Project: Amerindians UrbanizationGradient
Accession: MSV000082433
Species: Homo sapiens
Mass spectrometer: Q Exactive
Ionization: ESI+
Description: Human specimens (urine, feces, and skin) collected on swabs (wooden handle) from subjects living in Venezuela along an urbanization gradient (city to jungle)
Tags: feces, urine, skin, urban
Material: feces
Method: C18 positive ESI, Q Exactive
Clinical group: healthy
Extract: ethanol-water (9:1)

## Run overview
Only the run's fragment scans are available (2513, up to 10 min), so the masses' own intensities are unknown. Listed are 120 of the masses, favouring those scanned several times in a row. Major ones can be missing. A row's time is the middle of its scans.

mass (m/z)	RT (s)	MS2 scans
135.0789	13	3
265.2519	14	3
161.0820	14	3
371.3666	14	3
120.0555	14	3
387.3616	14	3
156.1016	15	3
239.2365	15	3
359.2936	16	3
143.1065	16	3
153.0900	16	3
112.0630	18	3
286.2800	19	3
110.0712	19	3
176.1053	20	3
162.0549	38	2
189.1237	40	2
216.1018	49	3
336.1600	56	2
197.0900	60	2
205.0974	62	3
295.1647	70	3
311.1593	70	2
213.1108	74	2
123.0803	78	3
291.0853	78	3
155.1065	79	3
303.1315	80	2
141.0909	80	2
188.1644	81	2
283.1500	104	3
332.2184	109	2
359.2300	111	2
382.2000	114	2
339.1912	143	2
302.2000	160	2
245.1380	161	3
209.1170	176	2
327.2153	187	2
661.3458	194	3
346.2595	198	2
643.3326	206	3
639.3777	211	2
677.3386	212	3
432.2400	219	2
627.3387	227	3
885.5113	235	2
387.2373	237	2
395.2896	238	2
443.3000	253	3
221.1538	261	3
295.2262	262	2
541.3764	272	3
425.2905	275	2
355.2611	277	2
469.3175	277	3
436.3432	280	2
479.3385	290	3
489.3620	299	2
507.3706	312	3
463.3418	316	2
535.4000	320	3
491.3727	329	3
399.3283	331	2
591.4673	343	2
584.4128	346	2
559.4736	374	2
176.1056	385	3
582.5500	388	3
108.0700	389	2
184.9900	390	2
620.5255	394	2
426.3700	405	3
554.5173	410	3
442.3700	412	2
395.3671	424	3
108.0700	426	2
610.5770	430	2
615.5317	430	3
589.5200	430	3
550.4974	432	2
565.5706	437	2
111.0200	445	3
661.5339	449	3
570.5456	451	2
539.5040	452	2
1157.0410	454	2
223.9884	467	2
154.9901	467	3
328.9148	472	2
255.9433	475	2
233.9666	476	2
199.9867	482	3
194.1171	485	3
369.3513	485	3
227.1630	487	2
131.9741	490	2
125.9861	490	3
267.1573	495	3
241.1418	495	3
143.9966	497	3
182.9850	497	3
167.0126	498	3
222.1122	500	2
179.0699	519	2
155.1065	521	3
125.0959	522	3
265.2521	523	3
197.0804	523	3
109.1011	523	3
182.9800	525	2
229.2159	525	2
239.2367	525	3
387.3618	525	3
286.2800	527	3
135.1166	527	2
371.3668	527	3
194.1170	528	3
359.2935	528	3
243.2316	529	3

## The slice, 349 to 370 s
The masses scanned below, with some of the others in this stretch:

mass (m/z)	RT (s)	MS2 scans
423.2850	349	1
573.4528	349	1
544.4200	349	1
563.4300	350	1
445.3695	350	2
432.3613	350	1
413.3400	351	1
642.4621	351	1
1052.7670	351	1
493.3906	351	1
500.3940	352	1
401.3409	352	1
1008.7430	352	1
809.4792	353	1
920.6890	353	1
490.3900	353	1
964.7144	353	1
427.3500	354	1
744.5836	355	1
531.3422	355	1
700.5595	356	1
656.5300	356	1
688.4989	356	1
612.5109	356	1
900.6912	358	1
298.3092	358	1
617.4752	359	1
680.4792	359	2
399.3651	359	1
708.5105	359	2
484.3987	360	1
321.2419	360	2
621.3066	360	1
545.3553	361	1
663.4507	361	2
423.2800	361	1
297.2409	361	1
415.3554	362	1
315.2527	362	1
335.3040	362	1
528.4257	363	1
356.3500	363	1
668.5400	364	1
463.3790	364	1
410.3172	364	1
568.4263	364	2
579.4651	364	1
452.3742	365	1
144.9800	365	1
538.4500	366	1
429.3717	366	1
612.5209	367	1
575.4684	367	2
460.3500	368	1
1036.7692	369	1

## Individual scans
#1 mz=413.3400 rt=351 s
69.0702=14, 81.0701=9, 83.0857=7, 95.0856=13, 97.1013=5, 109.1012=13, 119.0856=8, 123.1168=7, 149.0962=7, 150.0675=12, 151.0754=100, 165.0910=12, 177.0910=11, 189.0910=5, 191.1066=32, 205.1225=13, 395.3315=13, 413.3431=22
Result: Tentatively CC(C)=CCCC(C)CCCC(C)=CCCC1(C)CCc2cc(O)c(C)c(C)c2O1 or a related isomer (C28H44O2, [M+H]+). Confidence 0.52. Likely class: Prenol lipids.
Peak formulas, by exact mass: 413.3431 precursor; 395.3315 C28H43O+; 205.1225 C13H17O2+; 191.1066 C12H15O2+; 189.0910 C12H13O2+; 177.0910 C11H13O2+; 165.0910 C10H13O2+; 151.0754 C9H11O2+; 150.0675 C9H10O2+•; 149.0962 C10H13O+; 123.1168 C9H15+; 119.0856 C9H11+; 109.1012 C8H13+; 97.1013 C7H13+; 95.0856 C7H11+; 83.0857 C6H11+; 81.0701 C6H9+; 69.0702 C5H9+
Ranked candidates for C28H44O2 [M+H]+: 29% CC(C)=CCCC(C)CCCC(C)=CCCC1(C)CCc2cc(O)c(C)c(C)c2O1; 20% CC(=CCCC1(C)CCc2c(C)c(O)cc(C)c2O1)CCC=C(C)CCCC(C)C; 3% C=CC(C(C)CCC=C(C)CCCC(C)C)C1(C)CCc2c(C)c(O)cc(C)c2O1; 48% something else

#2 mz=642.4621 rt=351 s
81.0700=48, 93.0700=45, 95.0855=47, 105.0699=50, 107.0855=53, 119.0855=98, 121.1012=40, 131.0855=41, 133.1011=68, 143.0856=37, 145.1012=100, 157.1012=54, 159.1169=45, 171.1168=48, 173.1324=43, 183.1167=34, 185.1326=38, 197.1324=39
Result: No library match. No confident formula. By mass alone: 173.1324 C13H17+, 171.1168 C13H15+, 159.1169 C12H15+, 157.1012 C12H13+, 145.1012 C11H13+, 143.0856 C11H11+, 131.0855 C10H11+, 119.0855 C9H11+, 107.0855 C8H11+, 105.0699 C8H9+, 95.0855 C7H11+, 93.0700 C7H9+, 81.0700 C6H9+.

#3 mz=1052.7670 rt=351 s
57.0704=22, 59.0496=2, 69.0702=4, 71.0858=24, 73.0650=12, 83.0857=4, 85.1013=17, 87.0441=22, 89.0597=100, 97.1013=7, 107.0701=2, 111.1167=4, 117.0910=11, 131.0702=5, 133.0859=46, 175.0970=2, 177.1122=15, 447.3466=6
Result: Tentatively CCCCCCCCCCCCCCCCOCCOCCOCCOCCOCCOCCOCCOCCOCCOCCOCCOCCOCCOCCOCCOCCOCCOCCO or a related isomer (C52H106O19, [M+NH4]+). Confidence 0.66. Likely class: Organooxygen compounds.
Peak formulas, by exact mass: 447.3466 C28H47O4+; 177.1122 C8H17O4+; 131.0702 C6H11O3+; 117.0910 C6H13O2+; 97.1013 C7H13+; 89.0597 C4H9O2+; 87.0441 C4H7O2+; 85.1013 C6H13+; 83.0857 C6H11+; 73.0650 C4H9O+; 71.0858 C5H11+; 57.0704 C4H9+

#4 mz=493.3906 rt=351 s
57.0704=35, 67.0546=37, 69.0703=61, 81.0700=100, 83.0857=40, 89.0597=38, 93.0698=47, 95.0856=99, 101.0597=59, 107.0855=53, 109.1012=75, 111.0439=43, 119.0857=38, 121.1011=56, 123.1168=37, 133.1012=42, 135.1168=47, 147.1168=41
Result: C30H53O5+; most likely C30H52O5 as [M+H]+. No structure assigned. Confidence 0.90. Likely class: Prenol lipids.
Peak formulas, by exact mass: 147.1168 C11H15+; 123.1168 C9H15+; 119.0857 C9H11+; 111.0439 C6H7O2+; 109.1012 C8H13+; 107.0855 C8H11+; 101.0597 C5H9O2+; 95.0856 C7H11+; 93.0698 C7H9+; 83.0857 C6H11+; 81.0700 C6H9+; 69.0703 C5H9+; 67.0546 C5H7+; 57.0704 C4H9+

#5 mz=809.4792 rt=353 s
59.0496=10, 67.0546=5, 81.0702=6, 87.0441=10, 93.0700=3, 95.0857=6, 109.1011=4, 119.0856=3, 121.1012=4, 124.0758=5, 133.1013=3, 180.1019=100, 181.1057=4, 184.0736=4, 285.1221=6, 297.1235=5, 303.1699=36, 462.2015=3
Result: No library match. No confident formula. By mass alone: 95.0857 C7H11+, 87.0441 C4H7O2+, 81.0702 C6H9+, 59.0496 C3H7O+.

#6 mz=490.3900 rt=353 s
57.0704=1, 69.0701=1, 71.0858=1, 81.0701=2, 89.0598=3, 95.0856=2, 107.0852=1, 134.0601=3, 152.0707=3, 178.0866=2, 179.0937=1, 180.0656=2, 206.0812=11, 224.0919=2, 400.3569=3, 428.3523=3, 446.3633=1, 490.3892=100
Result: Composition C30H52NO4+; not identified further. Confidence 0.98.
Peak formulas, by exact mass: 490.3892 precursor; 446.3633 C28H48NO3+; 428.3523 C28H46NO2+; 400.3569 C27H46NO+; 224.0919 C11H14NO4+; 206.0812 C11H12NO3+; 180.0656 C9H10NO3+; 179.0937 C10H13NO2+•; 178.0866 C10H12NO2+; 152.0707 C8H10NO2+; 134.0601 C8H8NO+; 107.0852 C8H11+; 95.0856 C7H11+; 81.0701 C6H9+; 71.0858 C5H11+; 69.0701 C5H9+; 57.0704 C4H9+

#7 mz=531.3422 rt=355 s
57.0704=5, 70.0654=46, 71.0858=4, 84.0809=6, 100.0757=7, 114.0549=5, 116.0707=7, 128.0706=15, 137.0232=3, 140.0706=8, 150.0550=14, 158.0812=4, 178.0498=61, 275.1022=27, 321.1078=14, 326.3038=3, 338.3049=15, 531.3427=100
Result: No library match. Formula candidates: C30H47N2O6+ 0.21. By mass alone: 116.0707 C5H10NO2+, 114.0549 C5H8NO2+, 84.0809 C5H10N+, 71.0858 C5H11+, 70.0654 C4H8N+, 57.0704 C4H9+. Possible markers: 70.0654 (proline immonium).

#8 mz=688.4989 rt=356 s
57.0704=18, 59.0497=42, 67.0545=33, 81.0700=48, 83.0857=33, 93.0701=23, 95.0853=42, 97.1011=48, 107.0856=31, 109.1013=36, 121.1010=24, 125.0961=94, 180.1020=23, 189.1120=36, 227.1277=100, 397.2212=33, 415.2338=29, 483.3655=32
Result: Composition C37H70NO10+; not identified further. Confidence 1.00. Likely class: Glycerolipids.
Peak formulas, by exact mass: 483.3655 C28H51O6+; 415.2338 C21H35O8+; 227.1277 C12H19O4+; 189.1120 C9H17O4+; 180.1020 C10H14NO2+; 125.0961 C8H13O+; 109.1013 C8H13+; 107.0856 C8H11+; 97.1011 C7H13+; 95.0853 C7H11+; 93.0701 C7H9+; 83.0857 C6H11+; 81.0700 C6H9+; 67.0545 C5H7+; 59.0497 C3H7O+; 57.0704 C4H9+

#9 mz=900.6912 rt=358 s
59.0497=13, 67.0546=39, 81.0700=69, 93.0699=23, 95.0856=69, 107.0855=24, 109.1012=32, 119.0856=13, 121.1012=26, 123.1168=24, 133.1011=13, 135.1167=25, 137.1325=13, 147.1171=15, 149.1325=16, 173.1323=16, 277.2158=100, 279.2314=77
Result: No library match. No confident formula. By mass alone: 173.1323 C13H17+, 149.1325 C11H17+, 147.1171 C11H15+, 137.1325 C10H17+, 123.1168 C9H15+, 119.0856 C9H11+, 109.1012 C8H13+, 107.0855 C8H11+, 95.0856 C7H11+, 93.0699 C7H9+, 81.0700 C6H9+, 67.0546 C5H7+, 59.0497 C3H7O+.

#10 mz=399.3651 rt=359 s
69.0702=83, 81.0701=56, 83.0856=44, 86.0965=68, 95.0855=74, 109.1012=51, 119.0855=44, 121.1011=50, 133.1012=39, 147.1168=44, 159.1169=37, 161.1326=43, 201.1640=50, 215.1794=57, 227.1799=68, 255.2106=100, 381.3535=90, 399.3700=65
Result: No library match. No confident formula. Precursor loses H2O to 381.3535. By mass alone: 161.1326 C12H17+, 159.1169 C12H15+, 147.1168 C11H15+, 119.0855 C9H11+, 109.1012 C8H13+, 95.0855 C7H11+, 86.0965 C5H12N+, 83.0856 C6H11+, 81.0701 C6H9+, 69.0702 C5H9+. Possible markers: 86.0965 (leucine or isoleucine immonium).

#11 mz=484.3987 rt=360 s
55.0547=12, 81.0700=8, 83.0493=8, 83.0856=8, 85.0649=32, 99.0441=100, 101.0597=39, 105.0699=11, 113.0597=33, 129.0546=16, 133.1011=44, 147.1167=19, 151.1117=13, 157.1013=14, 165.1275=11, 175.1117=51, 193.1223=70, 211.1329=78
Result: C28H54NO5+; most likely C28H50O5 as [M+NH4]+. No structure assigned. Confidence 0.96.
Peak formulas, by exact mass: 211.1329 C12H19O3+; 193.1223 C12H17O2+; 175.1117 C12H15O+; 165.1275 C11H17O+; 157.1013 C12H13+; 151.1117 C10H15O+; 147.1167 C11H15+; 129.0546 C6H9O3+; 113.0597 C6H9O2+; 105.0699 C8H9+; 101.0597 C5H9O2+; 99.0441 C5H7O2+; 85.0649 C5H9O+; 83.0856 C6H11+; 83.0493 C5H7O+; 81.0700 C6H9+; 55.0547 C4H7+

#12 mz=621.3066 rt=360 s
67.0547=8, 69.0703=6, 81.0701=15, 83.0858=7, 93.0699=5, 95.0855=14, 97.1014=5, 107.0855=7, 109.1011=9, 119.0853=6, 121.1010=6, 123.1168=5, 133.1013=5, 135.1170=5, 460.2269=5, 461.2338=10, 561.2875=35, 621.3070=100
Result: C37H41N4O5+; most likely C37H40N4O5 as [M+H]+. No structure assigned. This scan alone may not settle the call. Confidence 0.72.
Peak formulas, by exact mass: 621.3070 precursor; 561.2875 C35H37N4O3+; 460.2269 C32H30NO2+; 123.1168 C9H15+; 119.0853 C9H11+; 109.1011 C8H13+; 107.0855 C8H11+; 97.1014 C7H13+; 95.0855 C7H11+; 93.0699 C7H9+; 83.0858 C6H11+; 81.0701 C6H9+; 69.0703 C5H9+; 67.0547 C5H7+

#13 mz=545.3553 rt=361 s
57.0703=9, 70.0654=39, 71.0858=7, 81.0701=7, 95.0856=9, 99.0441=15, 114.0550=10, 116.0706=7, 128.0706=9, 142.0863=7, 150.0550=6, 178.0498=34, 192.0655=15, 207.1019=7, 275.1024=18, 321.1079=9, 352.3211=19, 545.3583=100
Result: Ion formula probably C31H49N2O6+. Confidence 0.53.
Peak formulas, by exact mass: 545.3583 precursor; 352.3211 C22H42NO2+; 321.1079 C15H17N2O6+; 275.1024 C14H15N2O4+; 207.1019 C12H15O3+; 192.0655 C10H10NO3+; 178.0498 C9H8NO3+; 150.0550 C8H8NO2+; 142.0863 C7H12NO2+; 128.0706 C6H10NO2+; 116.0706 C5H10NO2+; 114.0550 C5H8NO2+; 99.0441 C5H7O2+; 95.0856 C7H11+; 81.0701 C6H9+; 71.0858 C5H11+; 70.0654 C4H8N+; 57.0703 C4H9+

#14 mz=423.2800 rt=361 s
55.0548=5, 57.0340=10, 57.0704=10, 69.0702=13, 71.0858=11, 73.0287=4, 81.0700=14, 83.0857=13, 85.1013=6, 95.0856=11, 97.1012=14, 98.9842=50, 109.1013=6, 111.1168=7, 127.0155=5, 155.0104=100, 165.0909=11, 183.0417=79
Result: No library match. No confident formula. By mass alone: 111.1168 C8H15+, 109.1013 C8H13+, 97.1012 C7H13+, 95.0856 C7H11+, 85.1013 C6H13+, 83.0857 C6H11+, 81.0700 C6H9+, 71.0858 C5H11+, 69.0702 C5H9+, 57.0704 C4H9+, 57.0340 C3H5O+, 55.0548 C4H7+.

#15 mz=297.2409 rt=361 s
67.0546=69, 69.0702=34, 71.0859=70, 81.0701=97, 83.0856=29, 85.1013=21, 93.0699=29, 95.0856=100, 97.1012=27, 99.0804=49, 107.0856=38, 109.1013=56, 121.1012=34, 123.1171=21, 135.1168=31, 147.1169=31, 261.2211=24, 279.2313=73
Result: Composition C18H33O3+; not identified further. Confidence 1.00.
Peak formulas, by exact mass: 279.2313 C18H31O2+; 261.2211 C18H29O+; 147.1169 C11H15+; 123.1171 C9H15+; 109.1013 C8H13+; 107.0856 C8H11+; 99.0804 C6H11O+; 97.1012 C7H13+; 95.0856 C7H11+; 93.0699 C7H9+; 85.1013 C6H13+; 83.0856 C6H11+; 81.0701 C6H9+; 71.0859 C5H11+; 69.0702 C5H9+; 67.0546 C5H7+

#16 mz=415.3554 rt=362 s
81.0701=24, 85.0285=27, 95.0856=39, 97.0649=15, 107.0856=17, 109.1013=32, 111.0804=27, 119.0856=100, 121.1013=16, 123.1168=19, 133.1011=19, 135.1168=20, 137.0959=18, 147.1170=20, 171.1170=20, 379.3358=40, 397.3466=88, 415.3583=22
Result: C28H47O2+; most likely C28H46O2 as [M+H]+. No structure assigned. Confidence 0.86. Likely class: Steroids and steroid derivatives.
Peak formulas, by exact mass: 415.3583 precursor; 397.3466 C28H45O+; 379.3358 C28H43+; 171.1170 C13H15+; 147.1170 C11H15+; 137.0959 C9H13O+; 123.1168 C9H15+; 119.0856 C9H11+; 111.0804 C7H11O+; 109.1013 C8H13+; 107.0856 C8H11+; 97.0649 C6H9O+; 95.0856 C7H11+; 85.0285 C4H5O2+; 81.0701 C6H9+

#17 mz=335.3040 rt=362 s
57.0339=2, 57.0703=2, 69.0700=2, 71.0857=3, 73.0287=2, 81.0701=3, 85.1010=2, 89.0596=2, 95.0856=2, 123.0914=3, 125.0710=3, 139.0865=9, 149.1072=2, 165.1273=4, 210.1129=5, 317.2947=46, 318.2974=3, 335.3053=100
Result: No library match. Formula candidates: C21H39N2O+ 0.79. Top candidate: [M+H]+ of C21H38N2O. Assuming C21H39N2O+: fragment formulas: 317.2947 C21H37N2+, 165.1273 C11H17O+, 149.1072 C9H13N2+, 139.0865 C7H11N2O+, 125.0710 C6H9N2O+, 123.0914 C7H11N2+, 95.0856 C7H11+, 85.1010 C6H13+, 81.0701 C6H9+, 71.0857 C5H11+, 69.0700 C5H9+, 57.0703 C4H9+, 57.0339 C3H5O+. Precursor loses H2O to 317.2947.

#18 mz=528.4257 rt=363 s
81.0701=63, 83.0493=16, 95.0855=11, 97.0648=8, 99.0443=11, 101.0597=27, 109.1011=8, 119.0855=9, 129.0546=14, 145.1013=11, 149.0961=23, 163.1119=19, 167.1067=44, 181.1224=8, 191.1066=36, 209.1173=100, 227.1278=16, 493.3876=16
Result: C30H58NO6+; most likely C30H54O6 as [M+NH4]+. No structure assigned. Confidence 0.95.
Peak formulas, by exact mass: 493.3876 C30H53O5+; 227.1278 C12H19O4+; 209.1173 C12H17O3+; 191.1066 C12H15O2+; 181.1224 C11H17O2+; 167.1067 C10H15O2+; 163.1119 C11H15O+; 149.0961 C10H13O+; 145.1013 C11H13+; 129.0546 C6H9O3+; 119.0855 C9H11+; 109.1011 C8H13+; 101.0597 C5H9O2+; 99.0443 C5H7O2+; 97.0648 C6H9O+; 95.0855 C7H11+; 83.0493 C5H7O+; 81.0701 C6H9+

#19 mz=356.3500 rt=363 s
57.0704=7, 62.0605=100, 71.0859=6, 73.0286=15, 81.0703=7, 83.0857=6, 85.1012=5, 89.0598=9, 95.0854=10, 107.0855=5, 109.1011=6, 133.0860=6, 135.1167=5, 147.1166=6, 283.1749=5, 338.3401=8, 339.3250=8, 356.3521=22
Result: [M+H]+ of NAE 20:0, C22H45NO2 (rule-based lipid annotation). The spectrum gives chain length, not branching or attachment site.
Peak formulas, by exact mass: 356.3521 precursor; 339.3250 C22H43O2+; 338.3401 C22H44NO+; 147.1166 C11H15+; 109.1011 C8H13+; 107.0855 C8H11+; 95.0854 C7H11+; 85.1012 C6H13+; 83.0857 C6H11+; 81.0703 C6H9+; 73.0286 C3H5O2+; 71.0859 C5H11+; 62.0605 C2H8NO+; 57.0704 C4H9+

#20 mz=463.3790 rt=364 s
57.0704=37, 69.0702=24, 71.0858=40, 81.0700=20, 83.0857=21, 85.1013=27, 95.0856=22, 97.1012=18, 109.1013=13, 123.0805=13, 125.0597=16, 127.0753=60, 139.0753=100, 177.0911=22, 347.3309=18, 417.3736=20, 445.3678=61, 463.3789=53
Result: Composition C29H51O4+; not identified further. Confidence 0.99.
Peak formulas, by exact mass: 463.3789 precursor; 445.3678 C29H49O3+; 417.3736 C28H49O2+; 347.3309 C24H43O+; 177.0911 C11H13O2+; 139.0753 C8H11O2+; 127.0753 C7H11O2+; 125.0597 C7H9O2+; 123.0805 C8H11O+; 109.1013 C8H13+; 97.1012 C7H13+; 95.0856 C7H11+; 85.1013 C6H13+; 83.0857 C6H11+; 81.0700 C6H9+; 71.0858 C5H11+; 69.0702 C5H9+; 57.0704 C4H9+

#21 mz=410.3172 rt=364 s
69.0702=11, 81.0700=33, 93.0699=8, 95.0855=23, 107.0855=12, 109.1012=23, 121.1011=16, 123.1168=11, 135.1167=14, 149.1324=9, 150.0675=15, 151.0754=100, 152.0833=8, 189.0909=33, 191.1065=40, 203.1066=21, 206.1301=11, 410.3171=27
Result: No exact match. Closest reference: delta-Tocotrienol, CC(C)=CCCC(C)=CCCC(C)=CCCC1(C)CCc2cc(O)cc(C)c2O1 ([M]+ 396.3023), shifted by +14.0157 (+CH2). That gives C28H42O2+. Suggests one more CH2 (methylated form or homolog). The formula is firmer than the structure.
Peak formulas, by exact mass: 410.3171 precursor; 206.1301 C13H18O2+•; 203.1066 C13H15O2+; 191.1065 C12H15O2+; 189.0909 C12H13O2+; 151.0754 C9H11O2+; 149.1324 C11H17+; 123.1168 C9H15+; 109.1012 C8H13+; 107.0855 C8H11+; 95.0855 C7H11+; 93.0699 C7H9+; 81.0700 C6H9+; 69.0702 C5H9+

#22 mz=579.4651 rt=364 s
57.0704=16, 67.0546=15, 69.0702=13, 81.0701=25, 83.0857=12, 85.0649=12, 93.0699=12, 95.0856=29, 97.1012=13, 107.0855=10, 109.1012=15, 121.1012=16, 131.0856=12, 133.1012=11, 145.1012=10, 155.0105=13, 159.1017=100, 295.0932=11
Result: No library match. Formula candidates: C35H63O6+ 0.17. By mass alone: 145.1012 C11H13+, 131.0856 C10H11+, 109.1012 C8H13+, 107.0855 C8H11+, 97.1012 C7H13+, 95.0856 C7H11+, 93.0699 C7H9+, 83.0857 C6H11+, 81.0701 C6H9+, 69.0702 C5H9+, 67.0546 C5H7+, 57.0704 C4H9+.

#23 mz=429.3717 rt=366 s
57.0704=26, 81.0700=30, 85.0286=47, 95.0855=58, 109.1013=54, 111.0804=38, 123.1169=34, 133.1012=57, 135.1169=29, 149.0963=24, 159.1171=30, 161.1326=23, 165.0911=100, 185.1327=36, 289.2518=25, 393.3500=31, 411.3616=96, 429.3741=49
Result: C29H49O2+; most likely C29H48O2 as [M+H]+. No structure assigned. Confidence 0.92. Likely class: Steroids and steroid derivatives.
Peak formulas, by exact mass: 429.3741 precursor; 411.3616 C29H47O+; 393.3500 C29H45+; 289.2518 C20H33O+; 185.1327 C14H17+; 165.0911 C10H13O2+; 161.1326 C12H17+; 159.1171 C12H15+; 149.0963 C10H13O+; 123.1169 C9H15+; 111.0804 C7H11O+; 109.1013 C8H13+; 95.0855 C7H11+; 85.0286 C4H5O2+; 81.0700 C6H9+; 57.0704 C4H9+
Ranked candidates for C29H48O2 [M+H]+: 6% CCC(CCC(C)C1CCC2C3C(=O)C=C4CC(O)CCC4(C)C3CCC12C)C(C)C; 4% CC(C)CCCC(C)C1CCC2C3C(=O)C=C4C(C)(C)C(O)CCC4(C)C3CCC12C; 4% CC(C)CCCC(C)C1CCC2(C)C1(C)CCC13OC21CCC1C(C)C(=O)CCC13C; 3% CC(CO)CCCC(C)C1CCC2C3CC=C4C(C)(CCC(O)C45CC5)C3CCC12C; 3% CC(C)CCCC(CO)C1CCC2C3CC=C4C(C)(CCC(O)C45CC5)C3CCC12C; 80% something else

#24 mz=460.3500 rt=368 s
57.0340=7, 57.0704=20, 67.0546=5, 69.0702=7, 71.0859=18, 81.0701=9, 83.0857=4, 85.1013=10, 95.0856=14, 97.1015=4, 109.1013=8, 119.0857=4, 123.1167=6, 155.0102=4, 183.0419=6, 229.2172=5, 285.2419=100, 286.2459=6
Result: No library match. No confident formula. By mass alone: 123.1167 C9H15+, 109.1013 C8H13+, 95.0856 C7H11+, 85.1013 C6H13+, 81.0701 C6H9+, 71.0859 C5H11+, 69.0702 C5H9+, 67.0546 C5H7+, 57.0704 C4H9+, 57.0340 C3H5O+.

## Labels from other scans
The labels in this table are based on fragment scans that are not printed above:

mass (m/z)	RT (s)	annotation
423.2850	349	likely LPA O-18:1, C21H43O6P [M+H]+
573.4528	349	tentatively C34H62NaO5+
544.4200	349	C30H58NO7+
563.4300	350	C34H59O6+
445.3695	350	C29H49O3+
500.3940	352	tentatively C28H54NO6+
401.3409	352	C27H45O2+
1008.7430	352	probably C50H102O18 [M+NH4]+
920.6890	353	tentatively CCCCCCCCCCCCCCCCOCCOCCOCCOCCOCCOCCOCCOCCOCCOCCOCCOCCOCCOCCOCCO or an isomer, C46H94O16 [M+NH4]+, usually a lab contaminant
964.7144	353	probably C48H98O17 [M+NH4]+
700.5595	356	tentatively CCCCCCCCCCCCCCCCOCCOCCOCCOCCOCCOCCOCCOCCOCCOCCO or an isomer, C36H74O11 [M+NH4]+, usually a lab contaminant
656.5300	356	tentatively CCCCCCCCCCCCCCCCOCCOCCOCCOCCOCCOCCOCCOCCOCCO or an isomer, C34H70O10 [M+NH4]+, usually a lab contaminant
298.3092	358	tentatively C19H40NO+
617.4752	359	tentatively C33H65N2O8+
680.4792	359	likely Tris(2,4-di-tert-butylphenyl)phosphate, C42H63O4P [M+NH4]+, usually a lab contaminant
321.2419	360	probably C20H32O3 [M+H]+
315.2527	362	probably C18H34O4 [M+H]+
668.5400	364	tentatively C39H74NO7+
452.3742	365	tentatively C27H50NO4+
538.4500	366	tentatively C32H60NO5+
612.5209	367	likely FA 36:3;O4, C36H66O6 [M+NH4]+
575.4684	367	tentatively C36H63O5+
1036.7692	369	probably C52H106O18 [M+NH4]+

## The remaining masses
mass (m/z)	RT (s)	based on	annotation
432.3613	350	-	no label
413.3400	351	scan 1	tentatively CC(C)=CCCC(C)CCCC(C)=CCCC1(C)CCc2cc(O)c(C)c(C)c2O1 or an isomer, C28H44O2 [M+H]+
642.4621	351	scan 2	no label
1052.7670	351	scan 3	tentatively CCCCCCCCCCCCCCCCOCCOCCOCCOCCOCCOCCOCCOCCOCCOCCOCCOCCOCCOCCOCCOCCOCCOCCO or an isomer, C52H106O19 [M+NH4]+, usually a lab contaminant
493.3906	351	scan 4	probably C30H52O5 [M+H]+
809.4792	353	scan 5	no label
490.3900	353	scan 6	C30H52NO4+
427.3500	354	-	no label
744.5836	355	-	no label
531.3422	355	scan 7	no label
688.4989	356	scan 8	C37H70NO10+
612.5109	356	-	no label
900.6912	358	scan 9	no label
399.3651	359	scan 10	no label
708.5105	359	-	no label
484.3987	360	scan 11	probably C28H50O5 [M+NH4]+
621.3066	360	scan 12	probably C37H40N4O5 [M+H]+
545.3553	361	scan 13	tentatively C31H49N2O6+
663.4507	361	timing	probably [M+H]+ of the molecule that gives 680.4792 (likely Tris(2,4-di-tert-butylphenyl)phosphate), usually a lab contaminant
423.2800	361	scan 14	no label
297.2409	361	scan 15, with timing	probably [M+H-H2O]+ of the molecule that gives 315.2527 (C18H34O4)
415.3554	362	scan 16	probably C28H46O2 [M+H]+
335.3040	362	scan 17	no label
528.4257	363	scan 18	probably C30H54O6 [M+NH4]+
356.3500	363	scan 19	NAE 20:0, C22H45NO2 [M+H]+
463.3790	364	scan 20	C29H51O4+
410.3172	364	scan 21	C28H42O2+
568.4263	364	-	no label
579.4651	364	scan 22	no label
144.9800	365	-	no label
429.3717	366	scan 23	probably C29H48O2 [M+H]+
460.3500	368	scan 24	no label

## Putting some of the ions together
- At 359 s, 2 masses probably come from one molecule, likely Tris(2,4-di-tert-butylphenyl)phosphate (C42H63O4P), usually a lab contaminant: 680.4792 [M+NH4]+ and 663.4507 [M+H]+.
- At 362 s, 2 masses probably come from one molecule, C18H34O4: 315.2527 [M+H]+ and 297.2409 [M+H-H2O]+.